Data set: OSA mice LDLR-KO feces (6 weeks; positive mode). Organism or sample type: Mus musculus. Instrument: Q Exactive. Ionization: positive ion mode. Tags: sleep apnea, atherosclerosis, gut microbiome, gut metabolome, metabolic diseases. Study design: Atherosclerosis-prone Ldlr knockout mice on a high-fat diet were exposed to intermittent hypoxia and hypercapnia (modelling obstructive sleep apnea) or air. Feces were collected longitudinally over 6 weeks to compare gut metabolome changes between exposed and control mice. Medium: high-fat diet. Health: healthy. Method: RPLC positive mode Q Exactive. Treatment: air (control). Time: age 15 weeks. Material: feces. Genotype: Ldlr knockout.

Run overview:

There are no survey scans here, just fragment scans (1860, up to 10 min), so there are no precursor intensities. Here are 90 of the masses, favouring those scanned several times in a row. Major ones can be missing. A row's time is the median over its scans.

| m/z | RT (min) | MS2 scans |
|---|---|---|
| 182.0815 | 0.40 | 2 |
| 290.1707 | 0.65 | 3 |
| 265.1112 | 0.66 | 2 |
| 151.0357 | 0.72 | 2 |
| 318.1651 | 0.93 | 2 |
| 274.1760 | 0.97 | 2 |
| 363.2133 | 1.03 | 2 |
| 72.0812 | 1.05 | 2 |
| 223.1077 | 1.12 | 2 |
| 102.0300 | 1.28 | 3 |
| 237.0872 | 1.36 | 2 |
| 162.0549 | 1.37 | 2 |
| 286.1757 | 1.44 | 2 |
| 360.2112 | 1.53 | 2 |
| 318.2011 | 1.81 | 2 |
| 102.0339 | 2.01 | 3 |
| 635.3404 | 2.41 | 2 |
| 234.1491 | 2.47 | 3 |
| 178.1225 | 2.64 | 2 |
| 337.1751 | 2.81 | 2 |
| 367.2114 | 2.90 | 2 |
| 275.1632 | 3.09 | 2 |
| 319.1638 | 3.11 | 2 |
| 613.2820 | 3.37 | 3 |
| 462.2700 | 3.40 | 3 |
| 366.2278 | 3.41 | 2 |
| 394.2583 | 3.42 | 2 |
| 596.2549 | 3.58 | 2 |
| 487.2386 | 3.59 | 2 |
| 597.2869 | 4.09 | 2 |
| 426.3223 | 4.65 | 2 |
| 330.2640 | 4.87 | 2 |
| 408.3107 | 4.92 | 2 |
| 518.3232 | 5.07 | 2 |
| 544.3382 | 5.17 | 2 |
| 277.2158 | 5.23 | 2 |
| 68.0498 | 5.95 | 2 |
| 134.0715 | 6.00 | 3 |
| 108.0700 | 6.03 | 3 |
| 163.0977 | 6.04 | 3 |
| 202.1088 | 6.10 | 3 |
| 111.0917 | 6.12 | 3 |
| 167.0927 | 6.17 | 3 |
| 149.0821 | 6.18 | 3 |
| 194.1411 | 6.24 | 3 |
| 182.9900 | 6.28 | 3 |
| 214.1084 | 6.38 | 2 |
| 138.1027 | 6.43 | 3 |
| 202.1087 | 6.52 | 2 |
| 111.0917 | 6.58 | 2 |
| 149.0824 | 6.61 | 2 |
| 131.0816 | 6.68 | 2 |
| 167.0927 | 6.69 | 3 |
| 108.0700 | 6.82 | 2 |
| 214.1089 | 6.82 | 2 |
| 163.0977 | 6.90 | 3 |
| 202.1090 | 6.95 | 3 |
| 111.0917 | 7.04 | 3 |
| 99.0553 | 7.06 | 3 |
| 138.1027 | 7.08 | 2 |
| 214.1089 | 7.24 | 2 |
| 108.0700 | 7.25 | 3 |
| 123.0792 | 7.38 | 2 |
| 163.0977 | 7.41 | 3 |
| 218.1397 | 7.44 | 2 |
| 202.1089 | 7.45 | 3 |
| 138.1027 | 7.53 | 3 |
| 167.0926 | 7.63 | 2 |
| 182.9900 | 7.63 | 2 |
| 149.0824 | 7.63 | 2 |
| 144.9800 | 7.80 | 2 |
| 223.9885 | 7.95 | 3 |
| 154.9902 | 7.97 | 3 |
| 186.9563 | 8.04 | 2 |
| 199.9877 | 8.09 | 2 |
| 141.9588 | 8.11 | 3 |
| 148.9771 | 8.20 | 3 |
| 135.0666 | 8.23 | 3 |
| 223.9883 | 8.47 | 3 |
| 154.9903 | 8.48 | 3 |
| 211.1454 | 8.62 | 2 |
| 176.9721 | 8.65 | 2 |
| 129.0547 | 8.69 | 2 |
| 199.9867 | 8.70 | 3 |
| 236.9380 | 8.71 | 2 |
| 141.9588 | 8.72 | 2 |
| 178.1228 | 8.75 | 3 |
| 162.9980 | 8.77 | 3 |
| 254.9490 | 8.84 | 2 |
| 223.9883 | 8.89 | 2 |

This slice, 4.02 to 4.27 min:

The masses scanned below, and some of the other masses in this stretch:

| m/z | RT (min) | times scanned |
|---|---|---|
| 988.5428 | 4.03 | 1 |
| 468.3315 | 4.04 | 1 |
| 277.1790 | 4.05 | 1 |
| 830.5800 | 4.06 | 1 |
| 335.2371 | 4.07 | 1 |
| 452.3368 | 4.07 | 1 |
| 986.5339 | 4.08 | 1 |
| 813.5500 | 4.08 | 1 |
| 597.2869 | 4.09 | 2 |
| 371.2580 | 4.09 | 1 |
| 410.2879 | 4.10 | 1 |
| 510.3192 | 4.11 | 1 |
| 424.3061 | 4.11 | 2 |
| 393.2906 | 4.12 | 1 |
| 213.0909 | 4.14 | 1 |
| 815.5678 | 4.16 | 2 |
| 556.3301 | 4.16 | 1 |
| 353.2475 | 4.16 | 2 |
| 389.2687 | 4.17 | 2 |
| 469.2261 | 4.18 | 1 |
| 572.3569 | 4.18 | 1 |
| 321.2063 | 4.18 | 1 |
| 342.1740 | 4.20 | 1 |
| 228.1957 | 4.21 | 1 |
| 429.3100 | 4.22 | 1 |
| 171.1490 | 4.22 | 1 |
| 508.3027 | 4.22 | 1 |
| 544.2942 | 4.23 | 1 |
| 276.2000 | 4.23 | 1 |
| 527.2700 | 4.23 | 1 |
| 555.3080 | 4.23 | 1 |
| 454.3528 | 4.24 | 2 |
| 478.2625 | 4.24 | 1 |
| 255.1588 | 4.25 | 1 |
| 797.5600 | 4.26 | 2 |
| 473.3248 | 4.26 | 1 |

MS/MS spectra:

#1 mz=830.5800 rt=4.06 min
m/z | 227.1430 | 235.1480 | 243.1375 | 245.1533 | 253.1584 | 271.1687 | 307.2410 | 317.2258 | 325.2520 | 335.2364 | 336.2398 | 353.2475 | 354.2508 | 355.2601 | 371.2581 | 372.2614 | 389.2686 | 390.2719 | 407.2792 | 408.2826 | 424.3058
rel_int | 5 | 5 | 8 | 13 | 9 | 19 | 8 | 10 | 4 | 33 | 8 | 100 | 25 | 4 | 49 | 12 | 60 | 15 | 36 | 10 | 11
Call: Likely 7-Ketodeoxycholic acid, CC(CCC(=O)O)C1CCC2C3C(=O)CC4CC(O)CCC4(C)C3CC(O)C12C or a close isomer (C24H38O5, [2M+NH4]+). This ion alone may not settle the call. (p = 0.75).
Peak formulas, by exact mass: m/z 227.1430 C16H19O+ | m/z 235.1480 C18H19+ | m/z 243.1375 C16H19O2+ | m/z 245.1533 C16H21O2+ | m/z 253.1584 C18H21O+ | m/z 271.1687 C18H23O2+ | m/z 307.2410 C23H31+ | m/z 317.2258 C24H29+ | m/z 325.2520 C23H33O+ | m/z 335.2364 C24H31O+ | m/z 353.2475 C24H33O2+ | m/z 371.2581 C24H35O3+ | m/z 389.2686 C24H37O4+ | m/z 407.2792 C24H39O5+ | m/z 424.3058 C24H42NO5+

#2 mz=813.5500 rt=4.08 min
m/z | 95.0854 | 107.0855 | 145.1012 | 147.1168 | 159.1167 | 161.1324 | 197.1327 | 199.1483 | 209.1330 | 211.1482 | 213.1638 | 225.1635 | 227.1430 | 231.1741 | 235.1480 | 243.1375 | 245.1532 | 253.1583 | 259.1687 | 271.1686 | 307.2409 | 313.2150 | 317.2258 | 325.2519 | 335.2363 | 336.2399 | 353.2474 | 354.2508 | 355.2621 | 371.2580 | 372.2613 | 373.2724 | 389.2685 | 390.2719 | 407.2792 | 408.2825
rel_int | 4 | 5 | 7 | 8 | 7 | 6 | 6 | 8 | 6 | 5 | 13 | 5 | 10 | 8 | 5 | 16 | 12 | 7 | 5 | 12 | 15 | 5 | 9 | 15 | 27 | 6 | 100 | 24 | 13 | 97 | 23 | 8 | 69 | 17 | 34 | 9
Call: Appears at about the same time as scan 1, and the two masses fit one molecule, C24H38O5, as [2M+NH4]+ there and [2M+H]+ here. That would make the ion C48H77O10+.
Peak formulas, by exact mass: m/z 95.0854 C7H11+ | m/z 107.0855 C8H11+ | m/z 145.1012 C11H13+ | m/z 147.1168 C11H15+ | m/z 159.1167 C12H15+ | m/z 161.1324 C12H17+ | m/z 197.1327 C15H17+ | m/z 199.1483 C15H19+ | m/z 209.1330 C16H17+ | m/z 211.1482 C16H19+ | m/z 213.1638 C16H21+ | m/z 225.1635 C17H21+ | m/z 227.1430 C16H19O+ | m/z 231.1741 C16H23O+ | m/z 235.1480 C18H19+ | m/z 243.1375 C16H19O2+ | m/z 245.1532 C16H21O2+ | m/z 253.1583 C18H21O+ | m/z 259.1687 C17H23O2+ | m/z 271.1686 C18H23O2+ | m/z 307.2409 C23H31+ | m/z 313.2150 C21H29O2+ | m/z 317.2258 C24H29+ | m/z 325.2519 C23H33O+ | m/z 335.2363 C24H31O+ | m/z 353.2474 C24H33O2+ | m/z 355.2621 C24H35O2+ | m/z 371.2580 C24H35O3+ | m/z 373.2724 C24H37O3+ | m/z 389.2685 C24H37O4+ | m/z 407.2792 C24H39O5+

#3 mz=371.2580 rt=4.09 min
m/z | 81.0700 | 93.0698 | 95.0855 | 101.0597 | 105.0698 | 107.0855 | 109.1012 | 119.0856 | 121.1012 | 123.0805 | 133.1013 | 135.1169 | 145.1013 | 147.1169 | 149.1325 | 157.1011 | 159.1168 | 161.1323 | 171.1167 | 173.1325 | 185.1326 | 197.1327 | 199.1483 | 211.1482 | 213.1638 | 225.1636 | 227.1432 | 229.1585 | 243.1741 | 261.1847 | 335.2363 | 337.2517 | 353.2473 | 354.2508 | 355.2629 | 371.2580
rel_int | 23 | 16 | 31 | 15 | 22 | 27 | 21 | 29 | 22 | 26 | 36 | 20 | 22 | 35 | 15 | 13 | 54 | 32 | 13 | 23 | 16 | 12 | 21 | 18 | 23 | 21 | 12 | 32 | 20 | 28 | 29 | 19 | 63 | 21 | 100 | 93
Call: Ion formula C24H35O3+; adduct and structure open. (p = 1.00).
Peak formulas, by exact mass: m/z 81.0700 C6H9+ | m/z 93.0698 C7H9+ | m/z 95.0855 C7H11+ | m/z 101.0597 C5H9O2+ | m/z 105.0698 C8H9+ | m/z 107.0855 C8H11+ | m/z 109.1012 C8H13+ | m/z 119.0856 C9H11+ | m/z 121.1012 C9H13+ | m/z 123.0805 C8H11O+ | m/z 133.1013 C10H13+ | m/z 135.1169 C10H15+ | m/z 145.1013 C11H13+ | m/z 147.1169 C11H15+ | m/z 149.1325 C11H17+ | m/z 157.1011 C12H13+ | m/z 159.1168 C12H15+ | m/z 161.1323 C12H17+ | m/z 171.1167 C13H15+ | m/z 173.1325 C13H17+ (C11H18O3 lost) | m/z 185.1326 C14H17+ (C10H18O3 lost) | m/z 197.1327 C15H17+ (C9H18O3 lost) | m/z 199.1483 C15H19+ (C9H16O3 lost) | m/z 211.1482 C16H19+ (C8H16O3 lost) | m/z 213.1638 C16H21+ (C8H14O3 lost) | m/z 225.1636 C17H21+ (C7H14O3 lost) | m/z 227.1432 C16H19O+ (C8H16O2 lost) | m/z 229.1585 C16H21O+ (C8H14O2 lost) | m/z 243.1741 C17H23O+ (C7H12O2 lost) | m/z 261.1847 C17H25O2+ (C7H10O lost) | m/z 335.2363 C24H31O+ (2 H2O lost) | m/z 353.2473 C24H33O2+ (H2O lost) | m/z 371.2580 precursor

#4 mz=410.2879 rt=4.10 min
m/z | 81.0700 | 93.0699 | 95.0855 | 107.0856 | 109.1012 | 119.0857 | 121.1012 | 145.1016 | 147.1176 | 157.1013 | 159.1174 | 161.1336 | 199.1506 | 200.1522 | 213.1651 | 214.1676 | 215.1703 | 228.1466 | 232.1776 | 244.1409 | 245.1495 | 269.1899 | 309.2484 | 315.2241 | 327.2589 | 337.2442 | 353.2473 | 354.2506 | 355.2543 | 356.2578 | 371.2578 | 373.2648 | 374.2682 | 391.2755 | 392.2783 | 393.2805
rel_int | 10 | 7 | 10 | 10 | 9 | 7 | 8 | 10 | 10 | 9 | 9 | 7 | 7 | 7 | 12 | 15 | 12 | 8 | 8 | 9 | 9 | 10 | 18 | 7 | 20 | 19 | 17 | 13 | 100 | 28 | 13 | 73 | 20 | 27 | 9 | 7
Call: Ion formula probably C23H40NO5+. This scan alone may not settle the call. Some main peaks are unassigned, so the spectrum may be mixed.

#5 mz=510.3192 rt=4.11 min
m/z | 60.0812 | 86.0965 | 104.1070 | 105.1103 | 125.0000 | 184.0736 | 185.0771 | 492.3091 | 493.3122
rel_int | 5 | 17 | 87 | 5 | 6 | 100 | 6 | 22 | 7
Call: Tentatively the lipid LPC 16:1;O (C24H48NO8P, [M+H]+). (p = 0.95).
Peak formulas, by exact mass: m/z 60.0812 C3H10N+ | m/z 86.0965 C5H12N+ | m/z 104.1070 C5H14NO+ | m/z 125.0000 C2H6O4P+ | m/z 184.0736 C5H15NO4P+ | m/z 492.3091 C24H47NO7P+ (H2O lost)

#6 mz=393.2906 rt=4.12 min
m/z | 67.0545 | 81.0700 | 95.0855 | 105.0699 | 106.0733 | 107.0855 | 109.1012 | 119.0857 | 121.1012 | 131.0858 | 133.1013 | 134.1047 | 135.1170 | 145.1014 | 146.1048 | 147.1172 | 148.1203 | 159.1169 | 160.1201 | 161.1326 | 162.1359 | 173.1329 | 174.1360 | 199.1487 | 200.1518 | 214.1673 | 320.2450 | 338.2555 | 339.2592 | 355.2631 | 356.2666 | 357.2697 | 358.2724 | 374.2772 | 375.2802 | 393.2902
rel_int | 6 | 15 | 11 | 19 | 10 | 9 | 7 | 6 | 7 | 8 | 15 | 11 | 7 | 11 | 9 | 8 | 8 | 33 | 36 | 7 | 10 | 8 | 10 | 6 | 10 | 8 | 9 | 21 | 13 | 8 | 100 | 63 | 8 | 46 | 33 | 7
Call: Neutral losses: H2O to 375.2802, 2 H2O to 357.2697, 3 H2O to 339.2592. Fragments with one fitting formula: 173.1329 C13H17+, 161.1326 C12H17+, 159.1169 C12H15+, 147.1172 C11H15+, 145.1014 C11H13+, 135.1170 C10H15+, 133.1013 C10H13+, 131.0858 C10H11+, 121.1012 C9H13+, 119.0857 C9H11+, 109.1012 C8H13+, 107.0855 C8H11+, 105.0699 C8H9+, 95.0855 C7H11+, 81.0700 C6H9+, 67.0545 C5H7+. No formula scored well. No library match.

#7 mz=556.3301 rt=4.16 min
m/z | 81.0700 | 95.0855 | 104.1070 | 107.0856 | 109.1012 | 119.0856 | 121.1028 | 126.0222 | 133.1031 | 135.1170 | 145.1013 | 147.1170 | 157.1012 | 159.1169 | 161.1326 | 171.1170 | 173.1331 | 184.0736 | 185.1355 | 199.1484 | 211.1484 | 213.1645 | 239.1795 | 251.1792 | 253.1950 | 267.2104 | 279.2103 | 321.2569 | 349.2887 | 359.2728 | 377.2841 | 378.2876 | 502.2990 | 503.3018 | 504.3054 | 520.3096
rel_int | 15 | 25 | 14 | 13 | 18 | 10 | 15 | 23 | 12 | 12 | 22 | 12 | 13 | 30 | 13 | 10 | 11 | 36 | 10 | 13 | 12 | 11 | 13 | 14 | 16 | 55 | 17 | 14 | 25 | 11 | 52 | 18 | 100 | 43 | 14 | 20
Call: Neutral losses: 2 H2O to 520.3096, 3 H2O to 502.2990. Fragments with one fitting formula: 173.1331 C13H17+, 171.1170 C13H15+, 161.1326 C12H17+, 159.1169 C12H15+, 157.1012 C12H13+, 147.1170 C11H15+, 145.1013 C11H13+, 135.1170 C10H15+, 119.0856 C9H11+, 109.1012 C8H13+, 107.0856 C8H11+, 104.1070 C5H14NO+, 95.0855 C7H11+, 81.0700 C6H9+. Ranked ion formulas (unconfirmed): C29H50NO7S+ 0.39; C32H46NO7+ 0.09. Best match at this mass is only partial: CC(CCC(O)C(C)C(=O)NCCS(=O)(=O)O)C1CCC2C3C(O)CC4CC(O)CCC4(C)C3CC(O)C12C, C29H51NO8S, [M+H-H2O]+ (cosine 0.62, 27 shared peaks). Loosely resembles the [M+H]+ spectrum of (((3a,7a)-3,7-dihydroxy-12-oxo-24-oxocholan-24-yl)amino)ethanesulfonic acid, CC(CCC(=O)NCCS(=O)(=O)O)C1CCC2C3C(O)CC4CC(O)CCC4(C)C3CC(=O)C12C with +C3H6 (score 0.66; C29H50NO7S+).

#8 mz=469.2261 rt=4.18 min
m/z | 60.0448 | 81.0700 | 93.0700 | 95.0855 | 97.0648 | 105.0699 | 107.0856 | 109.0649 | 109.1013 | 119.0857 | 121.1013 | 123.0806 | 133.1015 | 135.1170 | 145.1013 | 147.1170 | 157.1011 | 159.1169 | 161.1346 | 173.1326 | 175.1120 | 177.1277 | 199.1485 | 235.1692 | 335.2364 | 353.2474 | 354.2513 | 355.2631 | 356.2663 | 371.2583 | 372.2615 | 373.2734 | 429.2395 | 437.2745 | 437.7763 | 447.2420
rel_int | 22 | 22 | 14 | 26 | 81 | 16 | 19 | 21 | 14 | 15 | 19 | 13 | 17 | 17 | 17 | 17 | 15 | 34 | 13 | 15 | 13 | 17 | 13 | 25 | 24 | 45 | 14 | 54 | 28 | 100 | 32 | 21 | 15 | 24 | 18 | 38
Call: Likely formula C24H36O7S ([M+H]+, ion C24H37O7S+). (p = 0.87).
Peak formulas, by exact mass: m/z 81.0700 C6H9+ | m/z 93.0700 C7H9+ | m/z 95.0855 C7H11+ | m/z 97.0648 C6H9O+ | m/z 105.0699 C8H9+ | m/z 107.0856 C8H11+ | m/z 109.0649 C7H9O+ | m/z 109.1013 C8H13+ | m/z 119.0857 C9H11+ | m/z 121.1013 C9H13+ | m/z 123.0806 C8H11O+ | m/z 133.1015 C10H13+ | m/z 135.1170 C10H15+ | m/z 145.1013 C11H13+ | m/z 147.1170 C11H15+ | m/z 157.1011 C12H13+ | m/z 159.1169 C12H15+ | m/z 173.1326 C13H17+ | m/z 175.1120 C12H15O+ | m/z 177.1277 C12H17O+ | m/z 199.1485 C15H19+ | m/z 235.1692 C15H23O2+ | m/z 371.2583 C24H35O3+ (H2O4S lost) | m/z 373.2734 C24H37O3+ (O4S lost)

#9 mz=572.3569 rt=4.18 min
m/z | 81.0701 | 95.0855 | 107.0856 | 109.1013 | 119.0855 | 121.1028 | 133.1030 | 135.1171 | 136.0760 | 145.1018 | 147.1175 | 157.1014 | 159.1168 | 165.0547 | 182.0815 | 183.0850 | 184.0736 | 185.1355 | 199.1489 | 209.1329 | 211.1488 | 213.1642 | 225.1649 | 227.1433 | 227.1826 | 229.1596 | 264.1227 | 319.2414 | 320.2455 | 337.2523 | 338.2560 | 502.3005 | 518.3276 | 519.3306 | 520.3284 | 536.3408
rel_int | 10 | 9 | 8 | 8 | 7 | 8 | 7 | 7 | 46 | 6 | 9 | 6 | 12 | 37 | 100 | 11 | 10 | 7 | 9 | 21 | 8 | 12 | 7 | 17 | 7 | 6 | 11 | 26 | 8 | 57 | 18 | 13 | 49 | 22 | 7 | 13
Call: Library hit: Tyr-CA; C33H49NO7; [M+H]+; CC(CCC(=O)NC(Cc1ccc(O)cc1)C(=O)O)C1CCC2C3C(O)CC4CC(O)CCC4(C)C3CC(O)C12C.
Peak formulas, by exact mass: m/z 107.0856 C8H11+ | m/z 119.0855 C9H11+ | m/z 136.0760 C8H10NO+ tyrosine immonium | m/z 145.1018 C11H13+ | m/z 147.1175 C11H15+ | m/z 157.1014 C12H13+ | m/z 159.1168 C12H15+ | m/z 165.0547 C9H9O3+ (piece *C(Cc1ccc(O)cc1)C(=O)O) | m/z 182.0815 C9H12NO3+ (piece *NC(Cc1ccc(O)cc1)C(=O)O) | m/z 199.1489 C15H19+ | m/z 209.1329 C16H17+ | m/z 211.1488 C16H19+ | m/z 213.1642 C16H21+ | m/z 225.1649 C17H21+ | m/z 227.1433 C16H19O+ | m/z 229.1596 C16H21O+ | m/z 264.1227 C14H18NO4+ (piece *C(C)CCC(=O)NC(Cc1ccc(O)cc1)C(=O)O) | m/z 319.2414 C24H31+ | m/z 337.2523 C24H33O+ | m/z 518.3276 C33H44NO4+ (3 H2O lost) | m/z 536.3408 C33H46NO5+ (2 H2O lost)

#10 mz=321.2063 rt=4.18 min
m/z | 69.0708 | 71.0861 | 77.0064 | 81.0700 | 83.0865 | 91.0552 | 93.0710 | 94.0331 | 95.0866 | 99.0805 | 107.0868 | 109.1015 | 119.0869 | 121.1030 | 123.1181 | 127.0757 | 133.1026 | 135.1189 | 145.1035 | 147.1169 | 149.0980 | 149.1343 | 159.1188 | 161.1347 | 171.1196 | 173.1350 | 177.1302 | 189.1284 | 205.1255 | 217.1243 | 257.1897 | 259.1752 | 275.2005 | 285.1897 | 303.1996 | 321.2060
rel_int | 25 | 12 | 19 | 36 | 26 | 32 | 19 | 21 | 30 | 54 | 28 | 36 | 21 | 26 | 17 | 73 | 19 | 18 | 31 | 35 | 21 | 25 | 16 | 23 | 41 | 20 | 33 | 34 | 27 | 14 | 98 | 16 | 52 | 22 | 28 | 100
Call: Likely formula C19H28O4 ([M+H]+, ion C19H29O4+). (p = 0.70).
Peak formulas, by exact mass: m/z 69.0708 C5H9+ | m/z 71.0861 C5H11+ | m/z 81.0700 C6H9+ | m/z 83.0865 C6H11+ | m/z 91.0552 C7H7+ | m/z 93.0710 C7H9+ | m/z 95.0866 C7H11+ | m/z 99.0805 C6H11O+ | m/z 107.0868 C8H11+ | m/z 109.1015 C8H13+ | m/z 127.0757 C7H11O2+ (C12H18O2 lost) | m/z 147.1169 C11H15+ (C8H14O4 lost) | m/z 189.1284 C13H17O+ (C6H12O3 lost) | m/z 257.1897 C18H25O+ (CH2O2 + H2O lost) | m/z 275.2005 C18H27O2+ (CH2O2 lost) | m/z 321.2060 precursor

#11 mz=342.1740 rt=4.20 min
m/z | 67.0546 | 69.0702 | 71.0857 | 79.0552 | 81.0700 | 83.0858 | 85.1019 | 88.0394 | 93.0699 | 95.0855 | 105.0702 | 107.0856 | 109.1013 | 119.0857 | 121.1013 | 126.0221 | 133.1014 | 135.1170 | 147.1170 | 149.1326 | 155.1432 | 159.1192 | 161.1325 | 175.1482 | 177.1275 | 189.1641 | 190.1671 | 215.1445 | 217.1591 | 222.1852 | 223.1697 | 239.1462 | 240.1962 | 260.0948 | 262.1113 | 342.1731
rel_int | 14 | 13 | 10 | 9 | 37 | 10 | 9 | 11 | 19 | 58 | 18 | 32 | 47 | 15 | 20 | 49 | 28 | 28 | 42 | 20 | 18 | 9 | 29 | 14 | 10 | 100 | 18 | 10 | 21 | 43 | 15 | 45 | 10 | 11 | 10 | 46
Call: Ion formula probably C17H28NO4S+. (p = 0.77).
Peak formulas, by exact mass: m/z 67.0546 C5H7+ | m/z 69.0702 C5H9+ | m/z 71.0857 C5H11+ | m/z 79.0552 C6H7+ | m/z 81.0700 C6H9+ | m/z 83.0858 C6H11+ | m/z 85.1019 C6H13+ | m/z 88.0394 C3H6NO2+ | m/z 93.0699 C7H9+ | m/z 95.0855 C7H11+ | m/z 105.0702 C8H9+ | m/z 107.0856 C8H11+ | m/z 109.1013 C8H13+ | m/z 119.0857 C9H11+ | m/z 121.1013 C9H13+ | m/z 126.0221 C2H8NO3S+ | m/z 133.1014 C10H13+ | m/z 135.1170 C10H15+ | m/z 147.1170 C11H15+ (C6H13NO4S lost) | m/z 149.1326 C11H17+ (C6H11NO4S lost) | m/z 155.1432 C10H19O+ (C7H9NO3S lost) | m/z 159.1192 C9H19S+ (C8H9NO4 lost) | m/z 161.1325 C12H17+ (C5H11NO4S lost) | m/z 175.1482 C13H19+ (C4H9NO4S lost) | m/z 177.1275 C12H17O+ (C5H11NO3S lost) | m/z 189.1641 C14H21+ (C3H7NO4S lost) | m/z 215.1445 C15H19O+ | m/z 217.1591 C15H21O+ (C2H7NO3S lost) | m/z 222.1852 C14H24NO+ (C3H4O3S lost) | m/z 223.1697 C14H23O2+ (C3H5NO2S lost) | m/z 239.1462 C14H23OS+ (C3H5NO3 lost) | m/z 240.1962 C14H26NO2+ (C3H2O2S lost) | m/z 260.0948 C11H18NO4S+ (C6H10 lost) | m/z 262.1113 C11H20NO4S+ (C6H8 lost) | m/z 342.1731 precursor

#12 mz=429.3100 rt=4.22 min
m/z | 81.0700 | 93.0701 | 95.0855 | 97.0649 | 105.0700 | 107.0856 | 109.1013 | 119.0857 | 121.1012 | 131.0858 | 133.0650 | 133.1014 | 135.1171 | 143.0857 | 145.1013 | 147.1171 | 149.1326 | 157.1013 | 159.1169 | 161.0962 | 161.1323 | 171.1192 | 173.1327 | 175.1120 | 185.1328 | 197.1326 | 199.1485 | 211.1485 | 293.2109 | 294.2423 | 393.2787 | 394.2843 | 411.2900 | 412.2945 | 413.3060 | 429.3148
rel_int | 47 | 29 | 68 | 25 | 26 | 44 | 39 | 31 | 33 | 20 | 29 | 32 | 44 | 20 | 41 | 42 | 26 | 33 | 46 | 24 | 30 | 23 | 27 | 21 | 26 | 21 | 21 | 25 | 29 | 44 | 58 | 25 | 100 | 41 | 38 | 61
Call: Fragments with one fitting formula: 173.1327 C13H17+, 161.1323 C12H17+, 159.1169 C12H15+, 157.1013 C12H13+, 149.1326 C11H17+, 147.1171 C11H15+, 145.1013 C11H13+, 143.0857 C11H11+, 135.1171 C10H15+, 133.1014 C10H13+, 131.0858 C10H11+, 121.1012 C9H13+, 119.0857 C9H11+, 109.1013 C8H13+, 107.0856 C8H11+, 105.0700 C8H9+, 95.0855 C7H11+, 93.0701 C7H9+, 81.0700 C6H9+. No formula scored well. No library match.

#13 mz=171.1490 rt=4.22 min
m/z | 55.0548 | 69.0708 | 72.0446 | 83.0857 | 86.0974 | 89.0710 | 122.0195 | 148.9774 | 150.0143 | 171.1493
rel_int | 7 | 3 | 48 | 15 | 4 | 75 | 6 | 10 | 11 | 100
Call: [M+H]+ of C9H18N2O; best candidate, uncertain: 3-Cyclohexyl-1,1-dimethylurea, CN(C)C(=O)NC1CCCCC1. (p = 0.62).
Candidates for C9H18N2O [M+H]+, with the chance of each: 0.62 3-Cyclohexyl-1,1-dimethylurea, CN(C)C(=O)NC1CCCCC1 | 0.38 something else
Peak formulas, by exact mass: m/z 55.0548 C4H7+ (C5H12N2O lost) | m/z 69.0708 C5H9+ (C4H10N2O lost) | m/z 72.0446 C3H6NO+ (C6H13N lost) | m/z 83.0857 C6H11+ (C3H8N2O lost) | m/z 86.0974 C5H12N+ (C4H7NO lost) | m/z 89.0710 C3H9N2O+ (C6H10 lost) | m/z 171.1493 precursor

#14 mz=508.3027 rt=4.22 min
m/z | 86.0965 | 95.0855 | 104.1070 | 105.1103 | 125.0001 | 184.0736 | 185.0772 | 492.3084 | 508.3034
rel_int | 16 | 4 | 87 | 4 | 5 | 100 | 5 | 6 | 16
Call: Likely formula C24H46NO8P ([M+H]+, ion C24H47NO8P+). (p = 0.83). Class: Glycerophospholipids.
Peak formulas, by exact mass: m/z 86.0965 C5H12N+ | m/z 95.0855 C7H11+ | m/z 104.1070 C5H14NO+ | m/z 125.0001 C2H6O4P+ | m/z 184.0736 C5H15NO4P+ | m/z 508.3034 precursor

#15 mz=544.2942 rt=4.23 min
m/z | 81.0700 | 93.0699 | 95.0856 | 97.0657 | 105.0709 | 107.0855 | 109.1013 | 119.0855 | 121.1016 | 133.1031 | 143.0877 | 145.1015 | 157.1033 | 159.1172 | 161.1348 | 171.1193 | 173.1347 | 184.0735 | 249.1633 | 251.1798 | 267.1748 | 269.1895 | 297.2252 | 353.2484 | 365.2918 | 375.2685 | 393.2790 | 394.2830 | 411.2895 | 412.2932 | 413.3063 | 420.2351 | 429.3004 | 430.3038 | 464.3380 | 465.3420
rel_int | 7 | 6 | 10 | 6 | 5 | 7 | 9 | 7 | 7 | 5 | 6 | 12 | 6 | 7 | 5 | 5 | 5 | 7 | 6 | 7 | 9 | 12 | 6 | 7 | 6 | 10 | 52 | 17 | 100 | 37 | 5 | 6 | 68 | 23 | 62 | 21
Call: Ion formula probably C27H46NO8S+.

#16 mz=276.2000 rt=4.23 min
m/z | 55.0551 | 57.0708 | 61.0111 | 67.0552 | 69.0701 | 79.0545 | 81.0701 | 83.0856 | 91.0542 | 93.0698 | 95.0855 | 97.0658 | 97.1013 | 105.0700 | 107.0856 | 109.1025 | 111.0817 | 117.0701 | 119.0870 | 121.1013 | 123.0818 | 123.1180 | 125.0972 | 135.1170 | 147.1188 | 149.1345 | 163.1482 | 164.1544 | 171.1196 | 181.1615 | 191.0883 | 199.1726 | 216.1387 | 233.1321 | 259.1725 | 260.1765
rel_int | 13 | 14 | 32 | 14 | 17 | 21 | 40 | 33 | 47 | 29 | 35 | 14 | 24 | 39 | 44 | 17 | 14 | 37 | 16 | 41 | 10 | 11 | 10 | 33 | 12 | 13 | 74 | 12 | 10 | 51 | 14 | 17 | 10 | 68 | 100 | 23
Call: Ion formula probably C14H30NO2S+. This scan alone may not settle the call. (p = 0.72).
Peak formulas, by exact mass: m/z 55.0551 C4H7+ | m/z 57.0708 C4H9+ | m/z 61.0111 C2H5S+ | m/z 67.0552 C5H7+ | m/z 69.0701 C5H9+ | m/z 79.0545 C6H7+ | m/z 81.0701 C6H9+ | m/z 83.0856 C6H11+ (C8H19NO2S lost) | m/z 91.0542 C7H7+ | m/z 93.0698 C7H9+ | m/z 95.0855 C7H11+ | m/z 97.0658 C6H9O+ | m/z 97.1013 C7H13+ (C7H17NO2S lost) | m/z 105.0700 C8H9+ | m/z 107.0856 C8H11+ | m/z 111.0817 C7H11O+ | m/z 117.0701 C9H9+ | m/z 121.1013 C9H13+ | m/z 123.1180 C9H15+ | m/z 125.0972 C8H13O+ | m/z 135.1170 C10H15+ | m/z 163.1482 C12H19+ | m/z 171.1196 C10H19S+ (C4H11NO2 lost) | m/z 259.1725 C14H27O2S+ (NH3 lost)

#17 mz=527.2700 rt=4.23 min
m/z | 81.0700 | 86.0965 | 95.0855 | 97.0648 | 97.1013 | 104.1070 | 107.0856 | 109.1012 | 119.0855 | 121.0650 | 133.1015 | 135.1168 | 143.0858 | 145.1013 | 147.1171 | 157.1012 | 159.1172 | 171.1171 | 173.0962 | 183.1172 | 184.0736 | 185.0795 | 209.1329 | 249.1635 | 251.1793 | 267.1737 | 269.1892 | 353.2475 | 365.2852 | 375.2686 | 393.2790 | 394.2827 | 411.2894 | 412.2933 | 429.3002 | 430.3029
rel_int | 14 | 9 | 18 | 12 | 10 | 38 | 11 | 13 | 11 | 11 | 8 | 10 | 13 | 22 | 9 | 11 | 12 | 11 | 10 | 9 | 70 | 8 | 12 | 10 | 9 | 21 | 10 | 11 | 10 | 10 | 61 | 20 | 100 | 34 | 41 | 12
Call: Fragments with one fitting formula: 171.1171 C13H15+, 159.1172 C12H15+, 157.1012 C12H13+, 147.1171 C11H15+, 145.1013 C11H13+, 143.0858 C11H11+, 135.1168 C10H15+, 133.1015 C10H13+, 119.0855 C9H11+, 109.1012 C8H13+, 107.0856 C8H11+, 104.1070 C5H14NO+, 97.1013 C7H13+, 95.0855 C7H11+, 86.0965 C5H12N+, 81.0700 C6H9+. No formula scored well. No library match.

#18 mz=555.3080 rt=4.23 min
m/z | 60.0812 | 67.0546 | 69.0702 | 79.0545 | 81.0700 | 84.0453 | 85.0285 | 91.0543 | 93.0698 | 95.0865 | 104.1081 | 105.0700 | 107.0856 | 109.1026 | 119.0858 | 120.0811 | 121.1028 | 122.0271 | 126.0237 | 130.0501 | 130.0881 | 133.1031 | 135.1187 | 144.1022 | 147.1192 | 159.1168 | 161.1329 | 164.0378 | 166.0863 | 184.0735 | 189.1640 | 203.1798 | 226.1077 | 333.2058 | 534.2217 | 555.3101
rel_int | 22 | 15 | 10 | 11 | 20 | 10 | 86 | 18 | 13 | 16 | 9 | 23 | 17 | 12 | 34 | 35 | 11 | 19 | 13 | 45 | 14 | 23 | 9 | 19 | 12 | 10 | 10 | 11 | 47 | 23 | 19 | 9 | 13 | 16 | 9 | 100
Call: Ion formula probably C26H48N2NaO7S+. This ion alone may not settle the call. (p = 0.88).
Peak formulas, by exact mass: m/z 60.0812 C3H10N+ | m/z 67.0546 C5H7+ | m/z 69.0702 C5H9+ | m/z 79.0545 C6H7+ | m/z 81.0700 C6H9+ | m/z 84.0453 C4H6NO+ | m/z 85.0285 C4H5O2+ | m/z 91.0543 C7H7+ | m/z 93.0698 C7H9+ | m/z 95.0865 C7H11+ | m/z 104.1081 C5H14NO+ | m/z 105.0700 C8H9+ | m/z 107.0856 C8H11+ | m/z 119.0858 C9H11+ | m/z 120.0811 C8H10N+ | m/z 122.0271 C3H8NO2S+ | m/z 126.0237 C5H6N2S+• | m/z 130.0501 C5H8NO3+ | m/z 144.1022 C7H14NO2+ | m/z 147.1192 C8H19S+ | m/z 159.1168 C12H15+ | m/z 161.1329 C12H17+ | m/z 164.0378 C5H10NO3S+ | m/z 166.0863 C9H12NO2+ | m/z 189.1640 C14H21+ | m/z 203.1798 C15H23+ | m/z 226.1077 C11H16NO4+ | m/z 333.2058 C18H30NaO4+ | m/z 555.3101 precursor

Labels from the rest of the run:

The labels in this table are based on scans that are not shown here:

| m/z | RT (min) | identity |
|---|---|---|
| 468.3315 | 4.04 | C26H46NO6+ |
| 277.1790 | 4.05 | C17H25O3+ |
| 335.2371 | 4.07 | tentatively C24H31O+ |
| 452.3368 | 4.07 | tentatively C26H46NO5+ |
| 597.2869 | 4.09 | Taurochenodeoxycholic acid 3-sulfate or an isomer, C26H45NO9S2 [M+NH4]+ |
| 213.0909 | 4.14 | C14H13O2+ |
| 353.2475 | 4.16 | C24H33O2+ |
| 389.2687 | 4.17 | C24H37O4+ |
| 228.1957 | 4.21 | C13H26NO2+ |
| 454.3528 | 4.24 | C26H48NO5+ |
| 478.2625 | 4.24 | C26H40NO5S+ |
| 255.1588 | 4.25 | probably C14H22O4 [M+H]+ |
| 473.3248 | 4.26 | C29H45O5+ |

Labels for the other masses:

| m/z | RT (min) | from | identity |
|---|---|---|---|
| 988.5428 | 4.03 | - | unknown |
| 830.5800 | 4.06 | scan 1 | likely 7-Ketodeoxycholic acid or an isomer, C24H38O5 [2M+NH4]+ |
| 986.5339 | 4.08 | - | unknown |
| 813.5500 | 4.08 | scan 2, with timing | probably [2M+H]+ of the molecule that gives 830.5800 (likely 7-Ketodeoxycholic acid or an isomer) |
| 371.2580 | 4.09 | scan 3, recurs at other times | C24H35O3+ (perhaps background, or a peak's tail) |
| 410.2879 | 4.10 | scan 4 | tentatively C23H40NO5+ (the spectrum may be mixed) |
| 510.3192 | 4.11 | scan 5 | tentatively LPC 16:1;O, C24H48NO8P [M+H]+ |
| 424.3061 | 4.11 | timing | probably [M+NH4]+ of the molecule that gives 830.5800 (likely 7-Ketodeoxycholic acid or an isomer) |
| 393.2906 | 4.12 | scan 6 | unknown |
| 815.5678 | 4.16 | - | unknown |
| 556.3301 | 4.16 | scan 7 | unknown |
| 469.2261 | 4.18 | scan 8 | probably C24H36O7S [M+H]+ |
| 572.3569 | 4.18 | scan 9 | putatively Tyr-CA, C33H49NO7 [M+H]+ |
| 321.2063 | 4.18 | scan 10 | probably C19H28O4 [M+H]+ |
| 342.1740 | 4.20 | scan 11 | tentatively C17H28NO4S+ |
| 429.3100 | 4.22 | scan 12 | unknown |
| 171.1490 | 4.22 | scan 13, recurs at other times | tentatively 3-Cyclohexyl-1,1-dimethylurea, C9H18N2O [M+H]+ (perhaps background, or a peak's tail) |
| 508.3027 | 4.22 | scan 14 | probably C24H46NO8P [M+H]+ |
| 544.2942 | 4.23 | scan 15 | tentatively C27H46NO8S+ |
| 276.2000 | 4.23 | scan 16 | tentatively C14H30NO2S+ |
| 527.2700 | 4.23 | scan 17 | unknown |
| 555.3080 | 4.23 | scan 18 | tentatively C26H48N2NaO7S+ |
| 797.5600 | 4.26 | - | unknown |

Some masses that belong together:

- At 4.06 min, 3 masses probably come from one molecule, likely 7-Ketodeoxycholic acid or an isomer (C24H38O5): 830.5800 [2M+NH4]+, 424.3061 [M+NH4]+ and 813.5500 [2M+H]+.